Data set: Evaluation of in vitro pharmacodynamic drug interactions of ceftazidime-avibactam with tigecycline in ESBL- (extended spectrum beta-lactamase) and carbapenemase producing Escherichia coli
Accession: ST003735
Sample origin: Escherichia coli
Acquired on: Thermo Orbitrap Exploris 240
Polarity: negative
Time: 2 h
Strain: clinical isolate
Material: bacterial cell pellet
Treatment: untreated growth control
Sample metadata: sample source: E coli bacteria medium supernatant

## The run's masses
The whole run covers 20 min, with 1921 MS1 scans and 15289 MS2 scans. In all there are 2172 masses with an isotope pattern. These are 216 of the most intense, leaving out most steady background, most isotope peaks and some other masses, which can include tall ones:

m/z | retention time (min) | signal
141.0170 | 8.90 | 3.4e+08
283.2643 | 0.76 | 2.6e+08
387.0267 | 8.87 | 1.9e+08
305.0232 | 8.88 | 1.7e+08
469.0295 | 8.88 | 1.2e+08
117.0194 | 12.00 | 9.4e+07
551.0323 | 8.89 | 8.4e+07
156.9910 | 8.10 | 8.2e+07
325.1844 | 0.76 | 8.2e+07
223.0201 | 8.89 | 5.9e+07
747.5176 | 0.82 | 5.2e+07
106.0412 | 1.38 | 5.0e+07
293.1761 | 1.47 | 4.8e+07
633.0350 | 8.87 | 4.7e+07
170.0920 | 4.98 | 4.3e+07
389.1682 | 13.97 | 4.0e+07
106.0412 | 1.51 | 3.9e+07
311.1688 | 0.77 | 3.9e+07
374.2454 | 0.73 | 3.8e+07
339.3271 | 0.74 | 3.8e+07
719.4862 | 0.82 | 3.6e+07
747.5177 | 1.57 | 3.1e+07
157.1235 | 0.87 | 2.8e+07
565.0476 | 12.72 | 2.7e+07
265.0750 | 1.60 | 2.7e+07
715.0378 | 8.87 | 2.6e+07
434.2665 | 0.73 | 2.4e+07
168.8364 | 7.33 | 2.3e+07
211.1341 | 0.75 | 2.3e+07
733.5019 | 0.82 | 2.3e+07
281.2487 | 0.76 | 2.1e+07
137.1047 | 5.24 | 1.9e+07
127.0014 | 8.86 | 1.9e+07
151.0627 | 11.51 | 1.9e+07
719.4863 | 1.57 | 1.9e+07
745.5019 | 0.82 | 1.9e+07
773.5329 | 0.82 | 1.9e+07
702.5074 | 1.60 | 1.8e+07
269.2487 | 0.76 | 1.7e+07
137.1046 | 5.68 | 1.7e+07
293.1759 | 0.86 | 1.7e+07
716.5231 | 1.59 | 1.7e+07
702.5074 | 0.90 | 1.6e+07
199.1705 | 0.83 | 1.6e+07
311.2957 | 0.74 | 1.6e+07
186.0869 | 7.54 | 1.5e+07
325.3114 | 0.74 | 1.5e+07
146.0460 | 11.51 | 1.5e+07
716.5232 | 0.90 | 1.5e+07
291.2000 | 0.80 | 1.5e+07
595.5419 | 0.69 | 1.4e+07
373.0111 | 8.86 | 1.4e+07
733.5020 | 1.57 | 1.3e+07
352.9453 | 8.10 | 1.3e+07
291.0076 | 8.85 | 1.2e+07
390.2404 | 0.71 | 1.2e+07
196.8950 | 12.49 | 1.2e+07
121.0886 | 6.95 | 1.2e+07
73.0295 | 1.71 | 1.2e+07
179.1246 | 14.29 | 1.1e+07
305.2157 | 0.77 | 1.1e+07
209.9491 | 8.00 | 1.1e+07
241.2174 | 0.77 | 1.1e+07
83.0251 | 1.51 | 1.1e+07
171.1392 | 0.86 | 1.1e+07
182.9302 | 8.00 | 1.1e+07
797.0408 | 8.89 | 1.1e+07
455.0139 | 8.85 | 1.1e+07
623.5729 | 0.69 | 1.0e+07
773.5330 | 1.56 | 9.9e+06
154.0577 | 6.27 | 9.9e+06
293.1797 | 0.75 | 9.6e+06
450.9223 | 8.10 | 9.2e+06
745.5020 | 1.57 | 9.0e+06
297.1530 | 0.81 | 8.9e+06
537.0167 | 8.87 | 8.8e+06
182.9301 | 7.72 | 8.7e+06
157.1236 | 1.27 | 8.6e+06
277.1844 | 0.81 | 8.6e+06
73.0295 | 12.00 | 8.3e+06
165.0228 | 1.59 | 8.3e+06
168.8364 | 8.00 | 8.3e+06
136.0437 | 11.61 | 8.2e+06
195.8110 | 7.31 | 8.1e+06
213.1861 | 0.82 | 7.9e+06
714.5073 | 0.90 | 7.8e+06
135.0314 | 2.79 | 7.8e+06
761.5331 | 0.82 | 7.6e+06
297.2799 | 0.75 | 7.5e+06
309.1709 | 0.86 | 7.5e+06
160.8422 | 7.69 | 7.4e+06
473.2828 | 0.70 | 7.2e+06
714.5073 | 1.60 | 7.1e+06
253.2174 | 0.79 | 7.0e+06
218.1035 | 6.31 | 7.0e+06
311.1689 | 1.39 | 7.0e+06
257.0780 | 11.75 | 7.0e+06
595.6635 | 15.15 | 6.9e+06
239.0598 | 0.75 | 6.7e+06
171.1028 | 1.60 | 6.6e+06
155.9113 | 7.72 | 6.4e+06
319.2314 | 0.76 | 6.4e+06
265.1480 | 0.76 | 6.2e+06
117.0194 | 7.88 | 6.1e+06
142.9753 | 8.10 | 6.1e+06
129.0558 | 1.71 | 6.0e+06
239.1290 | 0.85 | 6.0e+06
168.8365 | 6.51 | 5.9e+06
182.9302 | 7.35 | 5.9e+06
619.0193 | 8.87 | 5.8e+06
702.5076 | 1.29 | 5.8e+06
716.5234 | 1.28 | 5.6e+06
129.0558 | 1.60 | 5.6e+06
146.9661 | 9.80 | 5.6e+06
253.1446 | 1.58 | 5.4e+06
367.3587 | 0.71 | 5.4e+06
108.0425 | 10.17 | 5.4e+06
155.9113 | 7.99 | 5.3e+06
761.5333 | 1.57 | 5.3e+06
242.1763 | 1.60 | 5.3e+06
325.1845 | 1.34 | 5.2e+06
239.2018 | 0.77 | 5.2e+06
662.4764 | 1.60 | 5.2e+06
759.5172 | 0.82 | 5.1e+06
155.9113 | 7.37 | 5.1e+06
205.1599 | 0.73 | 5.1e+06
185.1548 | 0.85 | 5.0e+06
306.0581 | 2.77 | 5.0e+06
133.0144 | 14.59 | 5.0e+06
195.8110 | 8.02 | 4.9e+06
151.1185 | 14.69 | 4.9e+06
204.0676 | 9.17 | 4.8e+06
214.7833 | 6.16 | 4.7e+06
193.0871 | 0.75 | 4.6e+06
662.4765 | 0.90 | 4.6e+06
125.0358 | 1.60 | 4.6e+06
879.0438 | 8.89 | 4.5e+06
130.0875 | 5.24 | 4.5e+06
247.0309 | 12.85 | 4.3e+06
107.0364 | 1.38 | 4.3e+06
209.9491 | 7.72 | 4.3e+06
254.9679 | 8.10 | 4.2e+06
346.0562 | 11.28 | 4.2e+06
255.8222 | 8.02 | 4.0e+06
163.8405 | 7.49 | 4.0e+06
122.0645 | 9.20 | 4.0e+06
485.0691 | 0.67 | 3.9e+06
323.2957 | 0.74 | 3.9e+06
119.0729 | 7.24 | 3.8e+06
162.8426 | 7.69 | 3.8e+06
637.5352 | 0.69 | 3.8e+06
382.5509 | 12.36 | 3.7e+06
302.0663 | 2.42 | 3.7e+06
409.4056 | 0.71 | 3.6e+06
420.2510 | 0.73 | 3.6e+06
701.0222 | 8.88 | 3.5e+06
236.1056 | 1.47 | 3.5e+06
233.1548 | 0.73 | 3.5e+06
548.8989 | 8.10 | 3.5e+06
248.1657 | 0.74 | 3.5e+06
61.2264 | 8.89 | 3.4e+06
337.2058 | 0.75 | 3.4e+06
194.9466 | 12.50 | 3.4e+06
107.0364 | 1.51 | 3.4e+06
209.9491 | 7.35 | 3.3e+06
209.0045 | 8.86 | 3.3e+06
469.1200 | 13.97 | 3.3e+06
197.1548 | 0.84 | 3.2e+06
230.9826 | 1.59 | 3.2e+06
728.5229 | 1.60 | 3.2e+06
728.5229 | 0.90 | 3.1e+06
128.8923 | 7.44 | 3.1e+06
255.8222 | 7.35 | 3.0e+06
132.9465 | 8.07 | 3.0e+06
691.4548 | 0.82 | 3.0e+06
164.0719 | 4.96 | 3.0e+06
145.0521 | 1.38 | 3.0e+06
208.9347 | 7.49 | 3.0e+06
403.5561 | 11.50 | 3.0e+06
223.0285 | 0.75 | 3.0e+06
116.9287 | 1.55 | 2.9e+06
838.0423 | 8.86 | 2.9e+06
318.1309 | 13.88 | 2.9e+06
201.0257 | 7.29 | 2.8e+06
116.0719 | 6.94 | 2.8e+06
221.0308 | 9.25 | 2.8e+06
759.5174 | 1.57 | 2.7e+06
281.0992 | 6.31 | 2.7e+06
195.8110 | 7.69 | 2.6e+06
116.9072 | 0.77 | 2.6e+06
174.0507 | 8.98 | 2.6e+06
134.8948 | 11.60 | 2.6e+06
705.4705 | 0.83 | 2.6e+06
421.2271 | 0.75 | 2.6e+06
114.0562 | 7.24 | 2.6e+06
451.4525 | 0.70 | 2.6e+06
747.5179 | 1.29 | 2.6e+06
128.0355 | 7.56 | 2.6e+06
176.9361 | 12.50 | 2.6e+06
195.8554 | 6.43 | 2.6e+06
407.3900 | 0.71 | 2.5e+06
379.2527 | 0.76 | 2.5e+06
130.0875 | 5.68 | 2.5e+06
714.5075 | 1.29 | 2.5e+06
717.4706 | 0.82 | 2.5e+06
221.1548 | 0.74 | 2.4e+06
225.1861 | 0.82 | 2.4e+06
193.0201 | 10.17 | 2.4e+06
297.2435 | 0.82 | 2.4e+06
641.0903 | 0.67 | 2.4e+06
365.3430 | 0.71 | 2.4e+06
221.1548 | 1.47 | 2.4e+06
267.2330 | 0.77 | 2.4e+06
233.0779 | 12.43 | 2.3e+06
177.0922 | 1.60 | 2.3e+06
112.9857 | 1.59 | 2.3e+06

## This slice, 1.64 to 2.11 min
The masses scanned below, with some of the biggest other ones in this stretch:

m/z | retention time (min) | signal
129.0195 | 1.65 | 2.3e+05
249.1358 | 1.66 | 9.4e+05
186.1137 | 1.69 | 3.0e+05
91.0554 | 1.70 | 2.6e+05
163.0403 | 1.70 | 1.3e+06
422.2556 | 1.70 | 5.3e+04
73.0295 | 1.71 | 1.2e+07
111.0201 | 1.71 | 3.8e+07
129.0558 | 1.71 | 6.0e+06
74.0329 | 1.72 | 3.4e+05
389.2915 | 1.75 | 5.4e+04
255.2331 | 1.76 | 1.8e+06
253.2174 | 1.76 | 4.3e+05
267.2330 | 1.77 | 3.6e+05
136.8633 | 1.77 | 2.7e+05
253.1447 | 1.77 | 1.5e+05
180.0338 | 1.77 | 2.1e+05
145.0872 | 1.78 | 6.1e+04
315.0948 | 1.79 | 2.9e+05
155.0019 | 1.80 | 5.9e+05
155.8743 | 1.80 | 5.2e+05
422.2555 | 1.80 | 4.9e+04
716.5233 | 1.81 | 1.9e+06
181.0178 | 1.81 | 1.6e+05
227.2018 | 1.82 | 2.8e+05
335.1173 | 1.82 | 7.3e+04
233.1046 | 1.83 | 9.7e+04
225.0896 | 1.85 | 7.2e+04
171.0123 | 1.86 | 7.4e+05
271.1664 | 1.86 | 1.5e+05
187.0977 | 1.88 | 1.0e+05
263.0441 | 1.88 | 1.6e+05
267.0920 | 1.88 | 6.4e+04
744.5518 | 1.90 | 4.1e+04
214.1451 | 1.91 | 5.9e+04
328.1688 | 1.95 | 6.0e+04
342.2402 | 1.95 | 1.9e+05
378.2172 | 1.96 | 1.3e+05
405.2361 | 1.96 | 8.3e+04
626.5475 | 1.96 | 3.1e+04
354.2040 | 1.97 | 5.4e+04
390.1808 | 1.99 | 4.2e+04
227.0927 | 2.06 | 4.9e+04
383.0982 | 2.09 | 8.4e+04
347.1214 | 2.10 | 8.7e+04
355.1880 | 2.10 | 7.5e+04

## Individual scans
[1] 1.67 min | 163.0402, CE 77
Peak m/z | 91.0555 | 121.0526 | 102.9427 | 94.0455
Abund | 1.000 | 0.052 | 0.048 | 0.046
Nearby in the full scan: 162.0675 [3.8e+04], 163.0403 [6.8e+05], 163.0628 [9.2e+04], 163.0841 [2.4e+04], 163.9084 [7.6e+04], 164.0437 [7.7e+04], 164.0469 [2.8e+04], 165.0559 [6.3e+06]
Ion C9H7O3-, likely [M-H]- of C9H8O3; structure open. (p = 0.95).
Possible structures for C9H8O3 [M-H]- (probability): Phenylpyruvic acid, O=C(O)C(=O)Cc1ccccc1, p=36%; none of these, p=64%
Fragment ions: 91.0555 = C7H7- loss of C2O3

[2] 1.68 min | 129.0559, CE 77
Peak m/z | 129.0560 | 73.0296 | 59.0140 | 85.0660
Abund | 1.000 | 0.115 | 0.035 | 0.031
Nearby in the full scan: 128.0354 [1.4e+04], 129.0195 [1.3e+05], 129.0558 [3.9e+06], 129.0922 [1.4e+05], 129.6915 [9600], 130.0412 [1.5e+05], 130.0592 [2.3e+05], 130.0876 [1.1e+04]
Ion C6H9O3-, likely [M-H]- of C6H10O3; structure open. (p = 0.88).
Possible structures for C6H10O3 [M-H]- (probability): 3-hydroxy-2-methylpent-4-enoic acid, C=CC(O)C(C)C(=O)O, p=15%; 1-hydroxyprop-2-enyl propanoate, C=CC(O)OC(=O)CC, p=4%; none of these, p=81%
Fragment ions: 129.0560 = C6H9O3- (precursor); 85.0660 = C5H9O- loss of CO2; 73.0296 = C3H5O2- loss of C3H4O; 59.0140 = C2H3O2- loss of C4H6O

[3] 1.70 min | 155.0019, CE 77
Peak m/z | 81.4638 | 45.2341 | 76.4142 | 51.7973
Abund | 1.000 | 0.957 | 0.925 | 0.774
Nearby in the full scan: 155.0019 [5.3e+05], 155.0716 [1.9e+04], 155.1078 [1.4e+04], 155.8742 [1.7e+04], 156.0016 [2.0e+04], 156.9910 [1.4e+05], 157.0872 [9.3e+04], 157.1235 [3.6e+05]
Ion formula probably C3H7O5S-. A better scan would help confirm this. Some main peaks are unassigned, so the spectrum may be mixed.

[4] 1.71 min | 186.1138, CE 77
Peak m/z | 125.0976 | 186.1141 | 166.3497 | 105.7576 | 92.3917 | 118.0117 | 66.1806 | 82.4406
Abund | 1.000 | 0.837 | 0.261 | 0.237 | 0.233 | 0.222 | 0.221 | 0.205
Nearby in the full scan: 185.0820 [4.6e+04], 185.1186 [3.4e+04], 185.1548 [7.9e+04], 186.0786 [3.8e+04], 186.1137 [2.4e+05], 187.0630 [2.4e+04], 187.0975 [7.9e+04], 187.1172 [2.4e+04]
Composition C9H16NO3-; not identified further. A better scan would help confirm this.

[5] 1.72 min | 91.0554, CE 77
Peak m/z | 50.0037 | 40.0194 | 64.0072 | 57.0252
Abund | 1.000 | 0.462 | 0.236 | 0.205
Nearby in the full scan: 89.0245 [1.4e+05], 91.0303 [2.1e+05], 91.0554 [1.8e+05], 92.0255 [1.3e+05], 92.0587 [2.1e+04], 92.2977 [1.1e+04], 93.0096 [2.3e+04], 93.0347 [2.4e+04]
Comes out with scan 1, whose fragments include this mass, so it may be a piece broken off in the ion source. Going by this scan only: Ion formula probably C7H7-. Possibly formed in the source. The spectrum may be mixed.

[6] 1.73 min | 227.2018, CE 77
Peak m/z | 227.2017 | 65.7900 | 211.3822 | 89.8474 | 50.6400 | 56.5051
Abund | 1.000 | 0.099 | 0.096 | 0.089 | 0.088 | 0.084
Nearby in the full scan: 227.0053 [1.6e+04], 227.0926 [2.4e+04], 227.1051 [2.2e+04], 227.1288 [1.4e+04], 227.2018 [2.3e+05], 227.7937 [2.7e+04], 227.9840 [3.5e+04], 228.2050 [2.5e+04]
Composition C14H27O2-; not identified further. A better scan would help confirm this.

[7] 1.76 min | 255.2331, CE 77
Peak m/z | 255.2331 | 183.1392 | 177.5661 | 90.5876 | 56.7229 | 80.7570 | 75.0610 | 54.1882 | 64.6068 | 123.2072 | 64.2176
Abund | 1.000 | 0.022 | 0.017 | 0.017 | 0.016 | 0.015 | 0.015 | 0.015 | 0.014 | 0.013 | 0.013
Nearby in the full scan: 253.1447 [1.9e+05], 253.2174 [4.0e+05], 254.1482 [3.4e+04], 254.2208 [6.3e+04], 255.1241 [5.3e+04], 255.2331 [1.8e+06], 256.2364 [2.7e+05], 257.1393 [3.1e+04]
Composition C16H31O2-; not identified further. A better scan would help confirm this.

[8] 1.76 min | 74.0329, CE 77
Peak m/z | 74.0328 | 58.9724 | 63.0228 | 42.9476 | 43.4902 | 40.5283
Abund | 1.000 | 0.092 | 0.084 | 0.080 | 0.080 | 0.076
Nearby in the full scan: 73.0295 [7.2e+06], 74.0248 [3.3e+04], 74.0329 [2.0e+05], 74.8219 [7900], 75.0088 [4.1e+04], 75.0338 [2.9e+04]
Composition C3H5O2-; not identified further. The selected precursor is its M+1 isotope peak.

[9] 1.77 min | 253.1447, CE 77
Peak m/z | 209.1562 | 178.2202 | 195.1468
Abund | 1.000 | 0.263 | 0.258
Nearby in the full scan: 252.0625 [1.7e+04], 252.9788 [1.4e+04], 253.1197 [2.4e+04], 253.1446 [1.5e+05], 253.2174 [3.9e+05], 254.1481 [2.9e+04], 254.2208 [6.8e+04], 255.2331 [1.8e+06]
Ion C14H21O4-, likely [M-H]- of C14H22O4; structure open. The spectrum may be mixed.

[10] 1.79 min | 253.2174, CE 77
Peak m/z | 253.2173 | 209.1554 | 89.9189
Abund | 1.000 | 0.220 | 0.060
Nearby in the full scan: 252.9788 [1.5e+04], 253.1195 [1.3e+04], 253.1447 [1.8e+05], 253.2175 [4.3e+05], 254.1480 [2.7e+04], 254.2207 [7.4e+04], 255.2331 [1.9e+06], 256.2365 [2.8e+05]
Ion C16H29O2-, likely [M-H]- of C16H30O2; structure open. A better scan would help confirm this. (p = 0.73).
Fragment ions: 253.2173 = C16H29O2- (precursor); 209.1554 = C13H21O2- loss of C3H8

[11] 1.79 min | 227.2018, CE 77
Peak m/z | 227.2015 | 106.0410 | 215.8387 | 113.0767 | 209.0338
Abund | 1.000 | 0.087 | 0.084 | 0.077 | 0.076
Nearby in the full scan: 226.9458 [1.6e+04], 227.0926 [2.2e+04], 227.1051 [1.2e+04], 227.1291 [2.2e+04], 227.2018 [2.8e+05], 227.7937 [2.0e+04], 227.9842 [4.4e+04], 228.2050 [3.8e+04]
Ion formula probably C14H27O2-. Possibly formed in the source.

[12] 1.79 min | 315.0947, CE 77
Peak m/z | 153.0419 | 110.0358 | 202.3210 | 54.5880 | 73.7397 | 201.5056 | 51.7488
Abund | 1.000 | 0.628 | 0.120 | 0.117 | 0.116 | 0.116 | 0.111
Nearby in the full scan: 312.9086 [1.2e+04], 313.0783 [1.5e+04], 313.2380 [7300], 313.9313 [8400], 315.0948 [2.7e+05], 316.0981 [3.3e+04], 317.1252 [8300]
Composition C11H15N4O7-; not identified further. (p = 0.99).
Fragment ions: 153.0419 = C5H5N4O2-; 110.0358 = C4H4N3O-

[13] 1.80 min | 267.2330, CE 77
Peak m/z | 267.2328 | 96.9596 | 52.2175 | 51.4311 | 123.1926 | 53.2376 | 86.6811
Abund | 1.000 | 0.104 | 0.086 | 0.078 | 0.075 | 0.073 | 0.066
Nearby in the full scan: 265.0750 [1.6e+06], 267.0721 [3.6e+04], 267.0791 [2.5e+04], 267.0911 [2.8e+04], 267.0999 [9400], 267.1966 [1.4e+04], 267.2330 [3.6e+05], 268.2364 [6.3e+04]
Ion formula probably C17H31O2-. A better scan would help confirm this.

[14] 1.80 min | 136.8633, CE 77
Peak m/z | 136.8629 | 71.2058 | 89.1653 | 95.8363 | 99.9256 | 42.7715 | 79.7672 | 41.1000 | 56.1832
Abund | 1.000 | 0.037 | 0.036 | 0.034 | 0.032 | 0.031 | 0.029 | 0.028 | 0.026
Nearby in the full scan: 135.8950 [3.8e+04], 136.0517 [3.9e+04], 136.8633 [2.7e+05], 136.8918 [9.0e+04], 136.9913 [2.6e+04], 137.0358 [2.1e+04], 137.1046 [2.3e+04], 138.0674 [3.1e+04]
Reads as inorganic or metal-containing ion. A better scan would help confirm this. (p = 0.78)

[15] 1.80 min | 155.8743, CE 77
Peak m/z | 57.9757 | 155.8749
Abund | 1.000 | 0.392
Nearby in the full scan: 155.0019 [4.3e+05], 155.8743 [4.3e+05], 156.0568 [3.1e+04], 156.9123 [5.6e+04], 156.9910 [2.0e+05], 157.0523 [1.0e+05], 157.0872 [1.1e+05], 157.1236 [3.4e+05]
Reads as inorganic or metal-containing ion. (p = 0.65)

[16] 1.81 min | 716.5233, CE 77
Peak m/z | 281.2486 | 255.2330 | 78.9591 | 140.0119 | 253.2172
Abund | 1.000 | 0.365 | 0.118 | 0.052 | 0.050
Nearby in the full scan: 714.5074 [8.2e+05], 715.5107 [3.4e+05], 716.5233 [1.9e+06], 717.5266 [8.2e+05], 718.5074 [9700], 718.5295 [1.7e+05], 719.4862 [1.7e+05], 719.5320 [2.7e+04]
PE 16:0_18:1, C39H76NO8P, [M-H]-; phosphatidylethanolamine by its class-specific fragments. Double-bond positions are not determined.
Fragment ions: 281.2486 = C18H33O2-; 255.2330 = C16H31O2-; 253.2172 = C16H29O2-; 140.0119 = C2H7NO4P-; 78.9591 = O3P-

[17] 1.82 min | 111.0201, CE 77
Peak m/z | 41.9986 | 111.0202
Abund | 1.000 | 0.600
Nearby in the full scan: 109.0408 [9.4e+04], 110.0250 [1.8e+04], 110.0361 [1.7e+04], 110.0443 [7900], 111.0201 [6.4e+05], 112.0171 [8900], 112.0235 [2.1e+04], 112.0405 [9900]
Composition C4H3N2O2-; not identified further. (p = 0.99).
Fragment ions: 111.0202 = C4H3N2O2- (precursor); 41.9986 = CNO- loss of C3H3NO

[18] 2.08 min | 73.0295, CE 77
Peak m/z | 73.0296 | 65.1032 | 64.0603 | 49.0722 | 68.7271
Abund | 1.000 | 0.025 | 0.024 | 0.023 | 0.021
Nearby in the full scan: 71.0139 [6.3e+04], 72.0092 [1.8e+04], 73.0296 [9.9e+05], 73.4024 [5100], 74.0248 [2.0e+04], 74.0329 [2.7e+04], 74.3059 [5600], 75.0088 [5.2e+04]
This mass peaks at the same time as that of scan 2, whose fragments include this mass, so it may be a piece broken off in the ion source. From this scan alone: Composition C3H5O2-; not identified further. A better scan would help confirm this.

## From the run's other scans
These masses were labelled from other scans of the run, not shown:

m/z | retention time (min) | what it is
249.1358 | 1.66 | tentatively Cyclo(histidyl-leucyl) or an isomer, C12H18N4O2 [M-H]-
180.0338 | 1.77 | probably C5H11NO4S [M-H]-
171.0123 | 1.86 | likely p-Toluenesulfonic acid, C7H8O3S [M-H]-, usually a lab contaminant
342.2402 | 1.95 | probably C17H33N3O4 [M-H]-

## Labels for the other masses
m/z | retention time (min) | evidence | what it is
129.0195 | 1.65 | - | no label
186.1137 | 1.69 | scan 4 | probably C9H16NO3-
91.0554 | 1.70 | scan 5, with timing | C7H7-, probably an in-source fragment of the molecule that gives 163.0403 (C9H8O3)
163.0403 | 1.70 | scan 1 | probably C9H8O3 [M-H]-
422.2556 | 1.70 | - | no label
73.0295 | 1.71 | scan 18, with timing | C3H5O2-, probably an in-source fragment of the molecule that gives 129.0558 (C6H10O3)
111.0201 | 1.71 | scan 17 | C4H3N2O2-
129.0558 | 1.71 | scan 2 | probably C6H10O3 [M-H]-
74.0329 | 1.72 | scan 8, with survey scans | probably an isotope peak of 73.0295
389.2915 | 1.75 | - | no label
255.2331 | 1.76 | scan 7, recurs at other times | probably C16H31O2- (perhaps background, or a peak's tail)
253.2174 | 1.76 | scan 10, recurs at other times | probably C16H30O2 [M-H]- (perhaps background, or a peak's tail)
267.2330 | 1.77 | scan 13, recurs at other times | tentatively C17H31O2- (perhaps background, or a peak's tail)
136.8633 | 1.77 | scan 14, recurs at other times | probably an inorganic or metal-containing ion (perhaps background, or a peak's tail)
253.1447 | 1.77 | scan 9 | probably C14H22O4 [M-H]- (the spectrum may be mixed)
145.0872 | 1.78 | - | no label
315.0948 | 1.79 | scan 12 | C11H15N4O7-
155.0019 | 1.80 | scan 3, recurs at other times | tentatively C3H7O5S- (the spectrum may be mixed) (perhaps background, or a peak's tail)
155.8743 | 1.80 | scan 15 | probably an inorganic or metal-containing ion
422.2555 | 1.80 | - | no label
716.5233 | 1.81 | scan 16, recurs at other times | PE 16:0_18:1, C39H76NO8P [M-H]- (perhaps background, or a peak's tail)
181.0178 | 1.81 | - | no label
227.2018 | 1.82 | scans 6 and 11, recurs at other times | probably C14H27O2- (perhaps background, or a peak's tail)
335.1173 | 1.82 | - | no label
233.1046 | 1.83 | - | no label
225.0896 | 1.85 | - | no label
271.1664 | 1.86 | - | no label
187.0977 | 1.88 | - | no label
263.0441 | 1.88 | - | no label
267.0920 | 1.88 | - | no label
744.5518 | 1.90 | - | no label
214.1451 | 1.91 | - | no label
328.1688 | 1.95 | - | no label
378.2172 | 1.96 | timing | probably [M+Cl]- of the molecule that gives 342.2402 (C17H33N3O4)
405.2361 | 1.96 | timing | probably [M+NO3]- of the molecule that gives 342.2402 (C17H33N3O4)
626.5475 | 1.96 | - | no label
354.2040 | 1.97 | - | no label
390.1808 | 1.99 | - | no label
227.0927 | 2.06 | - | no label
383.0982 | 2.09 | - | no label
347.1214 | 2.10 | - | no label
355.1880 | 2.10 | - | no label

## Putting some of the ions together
- At 1.70 min, 2 masses probably come from one molecule, C9H8O3: 163.0403 [M-H]- and 91.0554 fragment.
- At 1.71 min, 2 masses probably come from one molecule, C6H10O3: 129.0558 [M-H]- and 73.0295 fragment.
- At 1.95 min, 3 masses probably come from one molecule, C17H33N3O4: 342.2402 [M-H]-, 378.2172 [M+Cl]- and 405.2361 [M+NO3]-.